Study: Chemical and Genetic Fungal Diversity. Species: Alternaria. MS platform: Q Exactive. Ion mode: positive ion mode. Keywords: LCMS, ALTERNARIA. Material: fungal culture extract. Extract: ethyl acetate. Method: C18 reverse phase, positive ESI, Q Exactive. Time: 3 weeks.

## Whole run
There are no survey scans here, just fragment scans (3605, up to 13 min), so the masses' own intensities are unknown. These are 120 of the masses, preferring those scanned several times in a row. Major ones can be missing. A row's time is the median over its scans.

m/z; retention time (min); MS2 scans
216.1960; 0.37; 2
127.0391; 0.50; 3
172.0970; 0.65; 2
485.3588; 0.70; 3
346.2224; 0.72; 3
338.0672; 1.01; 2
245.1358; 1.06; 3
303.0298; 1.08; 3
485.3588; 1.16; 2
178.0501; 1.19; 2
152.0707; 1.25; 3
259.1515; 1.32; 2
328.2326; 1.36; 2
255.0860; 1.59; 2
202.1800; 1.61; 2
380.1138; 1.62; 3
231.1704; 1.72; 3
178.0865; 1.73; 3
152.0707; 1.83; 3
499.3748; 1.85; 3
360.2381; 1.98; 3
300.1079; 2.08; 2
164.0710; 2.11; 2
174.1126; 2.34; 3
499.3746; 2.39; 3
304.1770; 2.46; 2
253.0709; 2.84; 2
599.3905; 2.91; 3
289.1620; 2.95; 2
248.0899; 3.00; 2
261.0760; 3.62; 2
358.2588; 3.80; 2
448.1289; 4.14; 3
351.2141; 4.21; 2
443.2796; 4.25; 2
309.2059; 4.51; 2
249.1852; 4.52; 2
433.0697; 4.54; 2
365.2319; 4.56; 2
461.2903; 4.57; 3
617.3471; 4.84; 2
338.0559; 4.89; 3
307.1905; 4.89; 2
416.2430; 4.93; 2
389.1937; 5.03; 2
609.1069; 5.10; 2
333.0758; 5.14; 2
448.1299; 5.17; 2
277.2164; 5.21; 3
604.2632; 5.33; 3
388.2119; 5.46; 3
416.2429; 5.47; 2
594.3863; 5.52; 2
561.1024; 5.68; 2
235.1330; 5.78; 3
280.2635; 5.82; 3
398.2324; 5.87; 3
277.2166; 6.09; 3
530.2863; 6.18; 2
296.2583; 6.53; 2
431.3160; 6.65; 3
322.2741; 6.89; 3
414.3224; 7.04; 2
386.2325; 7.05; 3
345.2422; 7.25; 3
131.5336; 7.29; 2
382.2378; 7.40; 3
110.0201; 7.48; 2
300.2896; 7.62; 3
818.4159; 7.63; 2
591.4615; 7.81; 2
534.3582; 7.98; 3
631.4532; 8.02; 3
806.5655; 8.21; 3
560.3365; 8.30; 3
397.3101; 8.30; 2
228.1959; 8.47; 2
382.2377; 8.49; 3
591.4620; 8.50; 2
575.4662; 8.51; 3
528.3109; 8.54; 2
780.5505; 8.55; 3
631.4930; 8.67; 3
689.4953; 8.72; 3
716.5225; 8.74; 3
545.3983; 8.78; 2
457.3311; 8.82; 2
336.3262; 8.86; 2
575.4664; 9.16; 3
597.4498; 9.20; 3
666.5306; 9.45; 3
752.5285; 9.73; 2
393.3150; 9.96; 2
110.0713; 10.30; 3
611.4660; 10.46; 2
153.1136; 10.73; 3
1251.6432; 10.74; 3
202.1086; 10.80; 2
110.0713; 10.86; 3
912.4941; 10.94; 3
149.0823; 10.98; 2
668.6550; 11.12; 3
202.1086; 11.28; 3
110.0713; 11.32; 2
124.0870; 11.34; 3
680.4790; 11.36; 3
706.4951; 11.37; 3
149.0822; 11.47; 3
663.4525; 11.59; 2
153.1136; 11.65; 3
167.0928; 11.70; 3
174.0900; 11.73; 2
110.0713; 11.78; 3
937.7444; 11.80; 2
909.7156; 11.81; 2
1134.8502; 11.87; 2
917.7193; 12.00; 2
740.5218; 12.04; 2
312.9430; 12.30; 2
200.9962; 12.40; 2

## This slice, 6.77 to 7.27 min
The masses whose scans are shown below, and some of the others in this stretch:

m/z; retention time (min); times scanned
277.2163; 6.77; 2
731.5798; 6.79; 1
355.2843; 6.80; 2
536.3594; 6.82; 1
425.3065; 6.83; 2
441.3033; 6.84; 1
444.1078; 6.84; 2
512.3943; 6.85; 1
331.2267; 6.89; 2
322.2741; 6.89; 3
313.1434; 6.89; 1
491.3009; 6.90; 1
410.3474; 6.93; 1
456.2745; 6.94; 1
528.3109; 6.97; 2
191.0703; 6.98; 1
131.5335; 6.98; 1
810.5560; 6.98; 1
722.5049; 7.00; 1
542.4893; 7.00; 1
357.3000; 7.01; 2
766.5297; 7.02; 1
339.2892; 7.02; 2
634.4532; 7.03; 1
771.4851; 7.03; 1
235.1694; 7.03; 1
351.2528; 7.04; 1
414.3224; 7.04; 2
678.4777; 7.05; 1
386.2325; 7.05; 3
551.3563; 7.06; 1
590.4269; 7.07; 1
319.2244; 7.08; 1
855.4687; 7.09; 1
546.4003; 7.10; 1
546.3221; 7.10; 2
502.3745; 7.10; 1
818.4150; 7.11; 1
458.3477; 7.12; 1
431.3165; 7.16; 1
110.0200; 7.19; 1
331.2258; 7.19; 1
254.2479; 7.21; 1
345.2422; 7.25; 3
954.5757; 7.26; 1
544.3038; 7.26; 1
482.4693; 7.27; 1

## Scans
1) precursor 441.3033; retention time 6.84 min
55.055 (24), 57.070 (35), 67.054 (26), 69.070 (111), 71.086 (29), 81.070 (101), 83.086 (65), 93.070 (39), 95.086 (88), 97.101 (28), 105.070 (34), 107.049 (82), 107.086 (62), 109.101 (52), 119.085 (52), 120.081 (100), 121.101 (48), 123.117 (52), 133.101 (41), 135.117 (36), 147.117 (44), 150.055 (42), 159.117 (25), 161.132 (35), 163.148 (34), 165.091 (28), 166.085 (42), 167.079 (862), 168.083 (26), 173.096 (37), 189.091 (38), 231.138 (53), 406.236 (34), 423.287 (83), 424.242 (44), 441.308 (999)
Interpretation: Low-mass fragments fit 147.117 C11H15+, 123.117 C9H15+, 120.081 C8H10N+, 119.085 C9H11+, 109.101 C8H13+, 107.086 C8H11+, 107.049 C7H7O+, 95.086 C7H11+, 83.086 C6H11+, 81.070 C6H9+, 69.070 C5H9+.

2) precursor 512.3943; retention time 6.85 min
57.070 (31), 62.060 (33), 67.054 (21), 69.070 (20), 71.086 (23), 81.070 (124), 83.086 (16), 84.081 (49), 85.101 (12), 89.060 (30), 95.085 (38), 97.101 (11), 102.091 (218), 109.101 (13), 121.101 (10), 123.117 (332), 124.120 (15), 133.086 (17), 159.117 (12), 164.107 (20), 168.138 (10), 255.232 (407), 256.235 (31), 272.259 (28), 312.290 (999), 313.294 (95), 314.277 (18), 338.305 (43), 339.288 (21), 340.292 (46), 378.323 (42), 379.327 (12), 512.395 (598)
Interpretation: Ion C29H54NO6+, likely [M+H]+ of C29H53NO6; structure open. (p = 0.76).
Ranked candidates for C29H53NO6 [M+H]+: CCCCCCCCCCCCCC(=O)OCCN1C(C)(C)CC(OC(=O)CCC(=O)O)CC1(C)C (in silico): 0.17 | not listed: 0.83
Peaks: 81.070 C6H9+ | 84.081 C5H10N+ | 102.091 C5H12NO+ | 123.117 C9H15+ | 255.232 C16H31O2+ | 312.290 C19H38NO2+ | 338.305 C21H40NO2+ | 512.395 C29H54NO6+ (precursor)

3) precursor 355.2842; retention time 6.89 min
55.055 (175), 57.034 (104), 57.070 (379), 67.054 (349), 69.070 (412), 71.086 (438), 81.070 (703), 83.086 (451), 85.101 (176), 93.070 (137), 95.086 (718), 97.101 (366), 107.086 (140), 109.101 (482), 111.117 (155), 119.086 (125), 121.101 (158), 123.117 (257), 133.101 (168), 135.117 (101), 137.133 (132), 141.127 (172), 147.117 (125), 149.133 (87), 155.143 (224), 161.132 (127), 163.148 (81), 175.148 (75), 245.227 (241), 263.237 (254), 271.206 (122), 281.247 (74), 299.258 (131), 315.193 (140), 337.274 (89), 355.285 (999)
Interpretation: Ion C21H39O4+, likely [M+H]+ of C21H38O4; structure open. (p = 0.94).
Peaks: 55.055 C4H7+ | 57.034 C3H5O+ | 57.070 C4H9+ | 67.054 C5H7+ | 69.070 C5H9+ | 71.086 C5H11+ | 81.070 C6H9+ | 83.086 C6H11+ | 85.101 C6H13+ | 93.070 C7H9+ | 95.086 C7H11+ | 97.101 C7H13+ | 107.086 C8H11+ | 109.101 C8H13+ | 111.117 C8H15+ | 119.086 C9H11+ | 123.117 C9H15+ | 133.101 C10H13+ | 135.117 C10H15+ | 137.133 C10H17+ | 141.127 C9H17O+ | 147.117 C11H15+ | 149.133 C11H17+ | 155.143 C10H19O+ | 161.132 C12H17+ | 163.148 C12H19+ | 175.148 C13H19+ | 245.227 C18H29+ | 263.237 C18H31O+ | 271.206 C19H27O+ | 281.247 C18H33O2+ | 299.258 C18H35O3+ | 337.274 C21H37O3+ | 355.285 C21H39O4+ (precursor)

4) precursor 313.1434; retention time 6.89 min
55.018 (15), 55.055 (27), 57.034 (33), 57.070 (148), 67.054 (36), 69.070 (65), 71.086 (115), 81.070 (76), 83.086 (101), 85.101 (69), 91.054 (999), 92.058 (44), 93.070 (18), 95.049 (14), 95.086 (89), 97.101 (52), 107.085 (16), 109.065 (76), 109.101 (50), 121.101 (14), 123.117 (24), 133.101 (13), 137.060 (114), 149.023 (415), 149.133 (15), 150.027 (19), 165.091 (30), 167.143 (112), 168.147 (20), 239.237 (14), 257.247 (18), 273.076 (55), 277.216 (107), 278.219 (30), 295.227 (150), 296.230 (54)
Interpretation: Likely Benzyl butyl phthalate, CCCCOC(=O)c1ccccc1C(=O)OCc1ccccc1 or a close isomer (C19H20O4, [M+H]+). (p = 0.78).
Peaks: 57.070 C4H9+ | 69.070 C5H9+ | 71.086 C5H11+ | 81.070 C6H9+ | 83.086 C6H11+ | 85.101 C6H13+ | 91.054 C7H7+ | 95.086 C7H11+ | 97.101 C7H13+ | 109.065 C7H9O+ | 109.101 C8H13+ | 137.060 C8H9O2+ | 149.023 C8H5O3+

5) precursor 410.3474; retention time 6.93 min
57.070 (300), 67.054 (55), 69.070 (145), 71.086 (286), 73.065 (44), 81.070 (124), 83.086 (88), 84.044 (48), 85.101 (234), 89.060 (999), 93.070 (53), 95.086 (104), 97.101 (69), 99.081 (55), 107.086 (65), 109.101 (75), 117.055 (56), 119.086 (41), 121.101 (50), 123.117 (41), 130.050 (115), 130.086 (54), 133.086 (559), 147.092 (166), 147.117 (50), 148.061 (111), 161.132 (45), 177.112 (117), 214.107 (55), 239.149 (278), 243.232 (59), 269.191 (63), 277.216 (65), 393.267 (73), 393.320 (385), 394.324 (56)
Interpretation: Tentatively 2-[2-[2-[2-(2-undecoxyethoxy)ethoxy]ethoxy]ethoxy]ethanol, CCCCCCCCCCCOCCOCCOCCOCCOCCO or a related isomer (C21H44O6, [M+NH4]+). (p = 0.53). Class: Organooxygen compounds.
Peaks: 57.070 C4H9+ | 67.054 C5H7+ | 69.070 C5H9+ | 71.086 C5H11+ | 73.065 C4H9O+ | 81.070 C6H9+ | 83.086 C6H11+ | 85.101 C6H13+ | 93.070 C7H9+ | 95.086 C7H11+ | 97.101 C7H13+ | 99.081 C6H11O+ | 107.086 C8H11+ | 109.101 C8H13+ | 117.055 C5H9O3+ | 119.086 C9H11+ | 123.117 C9H15+ | 147.117 C11H15+ | 161.132 C12H17+ | 239.149 C10H23O6+ | 393.320 C21H45O6+

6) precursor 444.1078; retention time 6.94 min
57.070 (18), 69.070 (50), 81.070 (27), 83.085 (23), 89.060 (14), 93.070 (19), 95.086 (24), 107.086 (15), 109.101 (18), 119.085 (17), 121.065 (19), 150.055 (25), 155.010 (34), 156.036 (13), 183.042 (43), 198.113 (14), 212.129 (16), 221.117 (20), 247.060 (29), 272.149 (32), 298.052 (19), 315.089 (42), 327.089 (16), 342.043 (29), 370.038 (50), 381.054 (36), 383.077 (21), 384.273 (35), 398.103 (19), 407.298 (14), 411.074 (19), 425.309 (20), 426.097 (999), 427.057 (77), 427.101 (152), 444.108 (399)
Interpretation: Ion C25H18NO7+, likely [M+H]+ of C25H17NO7; structure open. (p = 0.70).
Ranked candidates for C25H17NO7 [M+H]+: COc1ccc2c3c(n(-c4ccc(O)c(C(=O)O)c4)c(=O)c2c1OC)-c1ccccc1C3=O: 0.35 | not listed: 0.65
Peaks: 426.097 C25H16NO6+ | 444.108 C25H18NO7+ (precursor)

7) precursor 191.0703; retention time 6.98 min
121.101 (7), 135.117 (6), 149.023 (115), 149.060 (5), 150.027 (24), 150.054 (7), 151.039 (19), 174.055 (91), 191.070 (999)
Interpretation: The ion is C11H11O3+. This scan alone may not settle the call. (p = 0.97).
Ranked candidates for C11H12O4 [M+H-H2O]+: 2-propoxycarbonylbenzoic acid, CCCOC(=O)c1ccccc1C(=O)O: 0.36 | not listed: 0.64
Peaks: 149.023 C8H5O3+ | 149.060 C9H9O2+ | 151.039 C8H7O3+ | 191.070 C11H11O3+ (precursor)

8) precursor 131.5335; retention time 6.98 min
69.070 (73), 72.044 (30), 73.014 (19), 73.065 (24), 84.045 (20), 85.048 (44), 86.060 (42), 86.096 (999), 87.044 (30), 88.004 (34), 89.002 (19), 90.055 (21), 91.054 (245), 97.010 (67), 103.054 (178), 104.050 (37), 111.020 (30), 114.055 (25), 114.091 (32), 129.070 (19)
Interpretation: Not annotated.

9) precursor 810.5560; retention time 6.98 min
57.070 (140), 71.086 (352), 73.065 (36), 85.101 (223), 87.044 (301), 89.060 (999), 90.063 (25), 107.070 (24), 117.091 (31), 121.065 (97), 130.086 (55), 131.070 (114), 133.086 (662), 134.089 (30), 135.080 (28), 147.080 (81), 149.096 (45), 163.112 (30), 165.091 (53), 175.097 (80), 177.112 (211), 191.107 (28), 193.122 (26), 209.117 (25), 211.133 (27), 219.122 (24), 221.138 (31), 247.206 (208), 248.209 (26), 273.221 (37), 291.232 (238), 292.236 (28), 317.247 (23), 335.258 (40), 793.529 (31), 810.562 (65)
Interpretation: Tentatively CCCCCCCCCc1ccc(OCCOCCOCCOCCOCCOCCOCCOCCOCCOCCOCCOCCOCCO)cc1 or a related isomer (C41H76O14, [M+NH4]+). (p = 0.52).
Ranked candidates for C41H76O14 [M+NH4]+: CCCCCCCCCc1ccc(OCCOCCOCCOCCOCCOCCOCCOCCOCCOCCOCCOCCOCCO)cc1: 0.23 | CCCCCCC(C)(C)c1ccc(OCCOCCOCCOCCOCCOCCOCCOCCOCCOCCOCCOCCOCCO)cc1: 0.05 | CCC(C)CCC(CC)c1ccc(OCCOCCOCCOCCOCCOCCOCCOCCOCCOCCOCCOCCOCCO)cc1: 0.05 | CCCCCC(C)(CC)c1ccc(OCCOCCOCCOCCOCCOCCOCCOCCOCCOCCOCCOCCOCCO)cc1: 0.03 | not listed: 0.64
Peaks: 57.070 C4H9+ | 71.086 C5H11+ | 85.101 C6H13+ | 87.044 C4H7O2+ | 89.060 C4H9O2+ | 121.065 C8H9O+ | 131.070 C6H11O3+ | 133.086 C6H13O3+ | 147.080 C10H11O+ | 149.096 C10H13O+ | 165.091 C10H13O2+ | 175.097 C8H15O4+ | 177.112 C8H17O4+ | 247.206 C17H27O+ | 291.232 C19H31O2+ | 810.562 C41H80NO14+ (precursor)

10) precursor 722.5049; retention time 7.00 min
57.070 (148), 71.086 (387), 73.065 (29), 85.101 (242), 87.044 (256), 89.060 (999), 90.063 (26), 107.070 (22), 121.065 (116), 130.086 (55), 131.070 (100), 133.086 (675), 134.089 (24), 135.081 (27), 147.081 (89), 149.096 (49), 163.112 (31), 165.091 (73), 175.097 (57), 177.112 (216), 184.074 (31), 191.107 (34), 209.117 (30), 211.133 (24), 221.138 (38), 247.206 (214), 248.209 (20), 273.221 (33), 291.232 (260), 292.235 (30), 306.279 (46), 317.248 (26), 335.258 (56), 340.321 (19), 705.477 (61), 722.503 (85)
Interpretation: Tentatively CCCCCCCCCc1ccc(OCCOCCOCCOCCOCCOCCOCCOCCOCCOCCOCCO)cc1 or a related isomer (C37H68O12, [M+NH4]+). (p = 0.52). Class: Phenol ethers.
Ranked candidates for C37H68O12 [M+NH4]+: CCCCCCCCCc1ccc(OCCOCCOCCOCCOCCOCCOCCOCCOCCOCCOCCO)cc1: 0.37 | CCCCCCC(C)(C)c1ccc(OCCOCCOCCOCCOCCOCCOCCOCCOCCOCCOCCO)cc1: 0.11 | CCC(C)CCC(CC)c1ccc(OCCOCCOCCOCCOCCOCCOCCOCCOCCOCCOCCO)cc1: 0.06 | not listed: 0.46
Peaks: 57.070 C4H9+ | 71.086 C5H11+ | 85.101 C6H13+ | 87.044 C4H7O2+ | 89.060 C4H9O2+ | 121.065 C8H9O+ | 131.070 C6H11O3+ | 133.086 C6H13O3+ | 147.081 C10H11O+ | 149.096 C10H13O+ | 165.091 C10H13O2+ | 175.097 C8H15O4+ | 177.112 C8H17O4+ | 247.206 C17H27O+ | 291.232 C19H31O2+ | 306.279 C20H36NO+ | 335.258 C21H35O3+ | 705.477 C37H69O12+ | 722.503 C37H72NO12+ (precursor)

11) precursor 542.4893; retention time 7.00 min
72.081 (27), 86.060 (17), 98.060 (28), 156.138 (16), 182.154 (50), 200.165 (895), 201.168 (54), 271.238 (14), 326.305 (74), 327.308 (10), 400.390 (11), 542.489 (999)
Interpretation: Tentative composition C31H64N3O4+. (p = 0.58).
Peaks: 182.154 C11H20NO+ | 200.165 C11H22NO2+ | 326.305 C20H40NO2+ | 542.489 C31H64N3O4+ (precursor)

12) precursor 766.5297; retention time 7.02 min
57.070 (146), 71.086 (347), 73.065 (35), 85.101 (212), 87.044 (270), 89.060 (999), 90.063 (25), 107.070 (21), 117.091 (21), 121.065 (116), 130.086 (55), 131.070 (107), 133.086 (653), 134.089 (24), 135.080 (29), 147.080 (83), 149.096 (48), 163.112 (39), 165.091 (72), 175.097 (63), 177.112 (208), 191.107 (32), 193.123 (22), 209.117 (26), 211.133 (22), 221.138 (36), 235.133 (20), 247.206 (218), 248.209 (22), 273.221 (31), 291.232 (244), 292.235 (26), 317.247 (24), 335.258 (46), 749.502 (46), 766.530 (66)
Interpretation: Tentatively CCCCCCCCCc1ccc(OCCOCCOCCOCCOCCOCCOCCOCCOCCOCCOCCOCCO)cc1 or a related isomer (C39H72O13, [M+NH4]+). (p = 0.52).
Ranked candidates for C39H72O13 [M+NH4]+: CCCCCCCCCc1ccc(OCCOCCOCCOCCOCCOCCOCCOCCOCCOCCOCCOCCO)cc1: 0.33 | CCCCCCC(C)(C)c1ccc(OCCOCCOCCOCCOCCOCCOCCOCCOCCOCCOCCOCCO)cc1: 0.04 | not listed: 0.63
Peaks: 57.070 C4H9+ | 71.086 C5H11+ | 85.101 C6H13+ | 87.044 C4H7O2+ | 89.060 C4H9O2+ | 121.065 C8H9O+ | 131.070 C6H11O3+ | 133.086 C6H13O3+ | 147.080 C10H11O+ | 149.096 C10H13O+ | 165.091 C10H13O2+ | 175.097 C8H15O4+ | 177.112 C8H17O4+ | 247.206 C17H27O+ | 291.232 C19H31O2+ | 335.258 C21H35O3+ | 766.530 C39H76NO13+ (precursor)

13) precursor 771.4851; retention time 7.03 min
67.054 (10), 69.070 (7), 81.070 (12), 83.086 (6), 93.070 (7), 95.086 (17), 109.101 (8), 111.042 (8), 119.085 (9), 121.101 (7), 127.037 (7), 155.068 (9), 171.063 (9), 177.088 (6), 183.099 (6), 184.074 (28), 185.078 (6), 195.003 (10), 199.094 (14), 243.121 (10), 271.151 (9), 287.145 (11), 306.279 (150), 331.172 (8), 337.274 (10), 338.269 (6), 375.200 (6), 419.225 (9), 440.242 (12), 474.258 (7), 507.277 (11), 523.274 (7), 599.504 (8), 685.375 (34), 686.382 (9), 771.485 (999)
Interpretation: Appears at about the same time as scan 12, and the two masses fit one molecule, C39H72O13, as [M+NH4]+ there and [M+Na]+ here. So this ion is probably C39H72NaO13+.

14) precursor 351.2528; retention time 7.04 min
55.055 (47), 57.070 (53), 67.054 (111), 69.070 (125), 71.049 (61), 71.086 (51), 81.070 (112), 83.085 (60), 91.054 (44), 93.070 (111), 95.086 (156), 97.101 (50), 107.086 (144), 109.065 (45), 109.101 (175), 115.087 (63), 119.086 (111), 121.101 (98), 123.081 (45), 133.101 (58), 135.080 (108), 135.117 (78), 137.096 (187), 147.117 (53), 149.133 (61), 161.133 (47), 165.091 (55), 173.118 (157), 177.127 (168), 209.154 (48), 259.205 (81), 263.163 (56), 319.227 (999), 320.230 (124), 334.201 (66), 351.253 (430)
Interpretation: Ion C21H35O4+, likely [M+H]+ of C21H34O4; structure open. (p = 0.80).
Peaks: 55.055 C4H7+ | 57.070 C4H9+ | 67.054 C5H7+ | 69.070 C5H9+ | 71.049 C4H7O+ | 71.086 C5H11+ | 81.070 C6H9+ | 83.085 C6H11+ | 91.054 C7H7+ | 93.070 C7H9+ | 95.086 C7H11+ | 97.101 C7H13+ | 107.086 C8H11+ | 109.065 C7H9O+ | 109.101 C8H13+ | 119.086 C9H11+ | 123.081 C8H11O+ | 133.101 C10H13+ | 135.080 C9H11O+ | 135.117 C10H15+ | 137.096 C9H13O+ | 147.117 C11H15+ | 149.133 C11H17+ | 161.133 C12H17+ | 165.091 C10H13O2+ | 173.118 C9H17O3+ | 177.127 C12H17O+ | 209.154 C13H21O2+ | 259.205 C18H27O+ | 319.227 C20H31O3+ | 351.253 C21H35O4+ (precursor)

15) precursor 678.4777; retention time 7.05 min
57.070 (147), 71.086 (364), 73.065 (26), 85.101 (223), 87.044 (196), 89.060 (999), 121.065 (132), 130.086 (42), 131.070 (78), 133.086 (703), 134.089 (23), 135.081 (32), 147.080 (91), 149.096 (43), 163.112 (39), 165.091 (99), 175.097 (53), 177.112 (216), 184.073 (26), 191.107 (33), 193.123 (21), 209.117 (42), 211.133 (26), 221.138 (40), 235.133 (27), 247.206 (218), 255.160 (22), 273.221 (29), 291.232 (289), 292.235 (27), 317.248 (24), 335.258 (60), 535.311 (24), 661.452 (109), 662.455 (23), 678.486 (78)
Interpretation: Tentatively CCCCCCCCCc1ccc(OCCOCCOCCOCCOCCOCCOCCOCCOCCOCCO)cc1 or a related isomer (C35H64O11, [M+NH4]+). (p = 0.52).
Ranked candidates for C35H64O11 [M+NH4]+: CCCCCCCCCc1ccc(OCCOCCOCCOCCOCCOCCOCCOCCOCCOCCO)cc1: 0.18 | CCCCCCC(C)(C)c1ccc(OCCOCCOCCOCCOCCOCCOCCOCCOCCOCCO)cc1: 0.14 | CC(C)CC(C)CC(C)c1ccc(OCCOCCOCCOCCOCCOCCOCCOCCOCCOCCO)cc1: 0.06 | not listed: 0.62
Peaks: 57.070 C4H9+ | 71.086 C5H11+ | 85.101 C6H13+ | 87.044 C4H7O2+ | 89.060 C4H9O2+ | 121.065 C8H9O+ | 131.070 C6H11O3+ | 133.086 C6H13O3+ | 147.080 C10H11O+ | 149.096 C10H13O+ | 165.091 C10H13O2+ | 175.097 C8H15O4+ | 177.112 C8H17O4+ | 209.117 C12H17O3+ | 247.206 C17H27O+ | 291.232 C19H31O2+ | 335.258 C21H35O3+ | 661.452 C35H65O11+ | 678.486 C35H68NO11+ (precursor)

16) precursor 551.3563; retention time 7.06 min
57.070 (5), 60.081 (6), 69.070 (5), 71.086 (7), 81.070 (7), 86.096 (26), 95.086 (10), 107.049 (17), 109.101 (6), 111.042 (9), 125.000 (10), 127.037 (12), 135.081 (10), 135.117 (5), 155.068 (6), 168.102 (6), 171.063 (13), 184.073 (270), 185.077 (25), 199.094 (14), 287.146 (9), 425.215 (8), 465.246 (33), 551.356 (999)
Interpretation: Low-mass fragments fit 107.049 C7H7O+, 86.096 C5H12N+.

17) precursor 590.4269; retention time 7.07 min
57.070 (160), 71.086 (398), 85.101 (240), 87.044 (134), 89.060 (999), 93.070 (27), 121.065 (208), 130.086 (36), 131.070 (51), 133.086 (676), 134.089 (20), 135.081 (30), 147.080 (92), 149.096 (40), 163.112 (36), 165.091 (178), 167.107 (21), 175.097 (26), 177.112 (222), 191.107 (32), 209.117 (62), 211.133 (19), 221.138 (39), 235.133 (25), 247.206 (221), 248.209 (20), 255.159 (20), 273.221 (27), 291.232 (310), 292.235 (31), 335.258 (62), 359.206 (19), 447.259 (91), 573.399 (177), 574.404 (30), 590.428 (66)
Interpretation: Tentatively CCCCCCCCCc1ccc(OCCOCCOCCOCCOCCOCCOCCOCCO)cc1 or a related isomer (C31H56O9, [M+NH4]+). (p = 0.52). Class: Phenol ethers.
Ranked candidates for C31H56O9 [M+NH4]+: CCCCCCCCCc1ccc(OCCOCCOCCOCCOCCOCCOCCOCCO)cc1: 0.30 | CCCCCCC(C)(C)c1ccc(OCCOCCOCCOCCOCCOCCOCCOCCO)cc1: 0.20 | not listed: 0.50
Peaks: 57.070 C4H9+ | 71.086 C5H11+ | 85.101 C6H13+ | 87.044 C4H7O2+ | 121.065 C8H9O+ | 131.070 C6H11O3+ | 147.080 C10H11O+ | 149.096 C10H13O+ | 165.091 C10H13O2+ | 209.117 C12H17O3+ | 247.206 C17H27O+ | 291.232 C19H31O2+ | 447.259 C22H39O9+ | 573.399 C31H57O9+ | 590.428 C31H60NO9+ (precursor)

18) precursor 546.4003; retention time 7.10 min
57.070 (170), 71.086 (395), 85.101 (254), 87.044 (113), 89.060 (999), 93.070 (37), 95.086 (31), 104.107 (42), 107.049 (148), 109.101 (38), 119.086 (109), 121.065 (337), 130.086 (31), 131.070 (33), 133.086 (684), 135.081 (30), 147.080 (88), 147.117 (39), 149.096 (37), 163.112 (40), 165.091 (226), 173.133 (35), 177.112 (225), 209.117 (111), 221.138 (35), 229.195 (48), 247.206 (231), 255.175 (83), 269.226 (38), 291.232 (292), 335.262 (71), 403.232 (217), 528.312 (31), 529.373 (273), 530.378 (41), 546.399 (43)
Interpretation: Tentatively CCCCCCCCCc1ccc(OCCOCCOCCOCCOCCOCCOCCO)cc1 or a related isomer (C29H52O8, [M+NH4]+). (p = 0.52). Class: Benzene and substituted derivatives.
Ranked candidates for C29H52O8 [M+NH4]+: CCCCCCCCCc1ccc(OCCOCCOCCOCCOCCOCCOCCO)cc1: 0.22 | CCCCCCC(C)(C)c1ccc(OCCOCCOCCOCCOCCOCCOCCO)cc1: 0.18 | not listed: 0.60
Peaks: 57.070 C4H9+ | 71.086 C5H11+ | 85.101 C6H13+ | 87.044 C4H7O2+ | 107.049 C7H7O+ | 119.086 C9H11+ | 121.065 C8H9O+ | 147.080 C10H11O+ | 163.112 C11H15O+ | 165.091 C10H13O2+ | 209.117 C12H17O3+ | 229.195 C17H25+ | 247.206 C17H27O+ | 255.175 C18H23O+ | 291.232 C19H31O2+ | 403.232 C20H35O8+ | 529.373 C29H53O8+ | 546.399 C29H56NO8+ (precursor)

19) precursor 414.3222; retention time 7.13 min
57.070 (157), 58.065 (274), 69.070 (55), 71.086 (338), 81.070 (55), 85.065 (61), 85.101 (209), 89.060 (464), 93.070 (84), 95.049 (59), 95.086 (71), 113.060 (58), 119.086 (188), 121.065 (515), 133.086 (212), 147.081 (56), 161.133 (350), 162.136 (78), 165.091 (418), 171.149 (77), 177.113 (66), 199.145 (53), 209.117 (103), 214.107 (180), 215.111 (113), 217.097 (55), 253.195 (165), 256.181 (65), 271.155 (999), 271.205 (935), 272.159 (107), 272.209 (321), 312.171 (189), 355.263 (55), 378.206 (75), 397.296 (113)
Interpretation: The ion is C23H44NO5+. This scan alone may not settle the call. (p = 0.97).
Peaks: 57.070 C4H9+ | 69.070 C5H9+ | 71.086 C5H11+ | 81.070 C6H9+ | 85.065 C5H9O+ | 85.101 C6H13+ | 93.070 C7H9+ | 95.049 C6H7O+ | 95.086 C7H11+ | 113.060 C6H9O2+ | 119.086 C9H11+ | 121.065 C8H9O+ | 147.081 C10H11O+ | 161.133 C12H17+ | 165.091 C10H13O2+ | 209.117 C12H17O3+ | 214.107 C10H16NO4+ | 271.155 C14H23O5+

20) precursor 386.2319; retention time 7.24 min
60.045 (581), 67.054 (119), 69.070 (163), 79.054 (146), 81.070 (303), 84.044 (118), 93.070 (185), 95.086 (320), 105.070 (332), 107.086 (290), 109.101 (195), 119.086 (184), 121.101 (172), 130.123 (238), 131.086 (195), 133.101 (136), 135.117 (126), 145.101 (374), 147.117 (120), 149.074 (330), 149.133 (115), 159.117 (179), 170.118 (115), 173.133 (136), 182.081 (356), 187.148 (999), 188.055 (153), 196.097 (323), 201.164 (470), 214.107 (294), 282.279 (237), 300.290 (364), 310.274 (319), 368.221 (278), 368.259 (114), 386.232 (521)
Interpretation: Ion C23H32NO4+, likely [M+H]+ of C23H31NO4; structure open. (p = 0.80).
Peaks: 60.045 C2H6NO+ | 67.054 C5H7+ | 69.070 C5H9+ | 79.054 C6H7+ | 81.070 C6H9+ | 84.044 C4H6NO+ | 93.070 C7H9+ | 95.086 C7H11+ | 105.070 C8H9+ | 107.086 C8H11+ | 109.101 C8H13+ | 119.086 C9H11+ | 130.123 C7H16NO+ | 131.086 C10H11+ | 133.101 C10H13+ | 135.117 C10H15+ | 145.101 C11H13+ | 147.117 C11H15+ | 149.133 C11H17+ | 159.117 C12H15+ | 170.118 C9H16NO2+ | 173.133 C13H17+ | 182.081 C9H12NO3+ | 187.148 C14H19+ | 196.097 C10H14NO3+ | 201.164 C15H21+ | 214.107 C10H16NO4+ | 386.232 C23H32NO4+ (precursor)

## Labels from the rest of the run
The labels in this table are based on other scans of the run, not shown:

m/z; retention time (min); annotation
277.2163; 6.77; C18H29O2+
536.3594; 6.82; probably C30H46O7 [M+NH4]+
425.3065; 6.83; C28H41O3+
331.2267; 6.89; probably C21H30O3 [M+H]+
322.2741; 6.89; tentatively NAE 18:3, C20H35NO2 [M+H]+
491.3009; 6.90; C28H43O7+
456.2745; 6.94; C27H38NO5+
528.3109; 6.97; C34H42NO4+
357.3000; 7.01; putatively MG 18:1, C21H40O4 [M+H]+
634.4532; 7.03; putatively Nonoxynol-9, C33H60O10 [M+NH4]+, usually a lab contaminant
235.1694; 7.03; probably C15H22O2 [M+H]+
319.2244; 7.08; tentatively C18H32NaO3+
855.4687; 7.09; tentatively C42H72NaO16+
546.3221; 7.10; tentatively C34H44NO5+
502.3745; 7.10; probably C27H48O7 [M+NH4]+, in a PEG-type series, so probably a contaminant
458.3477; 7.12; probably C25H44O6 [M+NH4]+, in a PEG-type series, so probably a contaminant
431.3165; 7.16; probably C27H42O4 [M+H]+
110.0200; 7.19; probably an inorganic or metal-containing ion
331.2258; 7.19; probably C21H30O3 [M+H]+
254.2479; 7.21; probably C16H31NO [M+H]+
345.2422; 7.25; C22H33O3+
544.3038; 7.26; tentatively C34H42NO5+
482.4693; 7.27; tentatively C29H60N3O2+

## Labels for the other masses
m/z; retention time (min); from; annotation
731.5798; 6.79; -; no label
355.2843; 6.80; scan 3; probably C21H38O4 [M+H]+
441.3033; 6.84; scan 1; no label
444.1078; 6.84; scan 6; probably C25H17NO7 [M+H]+
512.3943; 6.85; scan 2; probably C29H53NO6 [M+H]+
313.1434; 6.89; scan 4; likely Benzyl butyl phthalate or an isomer, C19H20O4 [M+H]+, usually a lab contaminant
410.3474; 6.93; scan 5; tentatively 2-[2-[2-[2-(2-undecoxyethoxy)ethoxy]ethoxy]ethoxy]ethanol or an isomer, C21H44O6 [M+NH4]+, usually a lab contaminant
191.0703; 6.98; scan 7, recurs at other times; probably C11H11O3+ (perhaps background, or a peak's tail)
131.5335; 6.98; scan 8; no label
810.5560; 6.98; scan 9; tentatively CCCCCCCCCc1ccc(OCCOCCOCCOCCOCCOCCOCCOCCOCCOCCOCCOCCOCCO)cc1 or an isomer, C41H76O14 [M+NH4]+, usually a lab contaminant
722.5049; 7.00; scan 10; tentatively CCCCCCCCCc1ccc(OCCOCCOCCOCCOCCOCCOCCOCCOCCOCCOCCO)cc1 or an isomer, C37H68O12 [M+NH4]+, usually a lab contaminant
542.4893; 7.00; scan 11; tentatively C31H64N3O4+
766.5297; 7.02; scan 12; tentatively CCCCCCCCCc1ccc(OCCOCCOCCOCCOCCOCCOCCOCCOCCOCCOCCOCCO)cc1 or an isomer, C39H72O13 [M+NH4]+, usually a lab contaminant
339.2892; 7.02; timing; probably [M+H-H2O]+ of the molecule that gives 357.3000 (putatively MG 18:1)
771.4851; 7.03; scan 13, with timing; probably [M+Na]+ of the molecule that gives 766.5297 (C39H72O13), usually a lab contaminant
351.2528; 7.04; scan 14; probably C21H34O4 [M+H]+
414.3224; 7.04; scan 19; probably C23H44NO5+, in a PEG-type series, so probably a contaminant
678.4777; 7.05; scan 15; tentatively CCCCCCCCCc1ccc(OCCOCCOCCOCCOCCOCCOCCOCCOCCOCCO)cc1 or an isomer, C35H64O11 [M+NH4]+, usually a lab contaminant
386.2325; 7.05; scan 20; probably C23H31NO4 [M+H]+
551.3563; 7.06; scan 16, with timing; probably [M+Na]+ of the molecule that gives 546.4003 (tentatively CCCCCCCCCc1ccc(OCCOCCOCCOCCOCCOCCOCCO)cc1 or an isomer), usually a lab contaminant
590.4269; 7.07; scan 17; tentatively CCCCCCCCCc1ccc(OCCOCCOCCOCCOCCOCCOCCOCCO)cc1 or an isomer, C31H56O9 [M+NH4]+, usually a lab contaminant
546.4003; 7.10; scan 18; tentatively CCCCCCCCCc1ccc(OCCOCCOCCOCCOCCOCCOCCO)cc1 or an isomer, C29H52O8 [M+NH4]+, usually a lab contaminant
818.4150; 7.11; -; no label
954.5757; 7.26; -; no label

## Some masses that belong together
- At 7.01 min, 2 masses probably come from one molecule, putatively MG 18:1 (C21H40O4): 357.3000 [M+H]+ and 339.2892 [M+H-H2O]+.
- At 7.02 min, 2 masses probably come from one molecule, tentatively CCCCCCCCCc1ccc(OCCOCCOCCOCCOCCOCCOCCOCCOCCOCCOCCOCCO)cc1 or an isomer (C39H72O13), usually a lab contaminant: 766.5297 [M+NH4]+ and 771.4851 [M+Na]+.
- At 7.10 min, 2 masses probably come from one molecule, tentatively CCCCCCCCCc1ccc(OCCOCCOCCOCCOCCOCCOCCO)cc1 or an isomer (C29H52O8), usually a lab contaminant: 546.4003 [M+NH4]+ and 551.3563 [M+Na]+.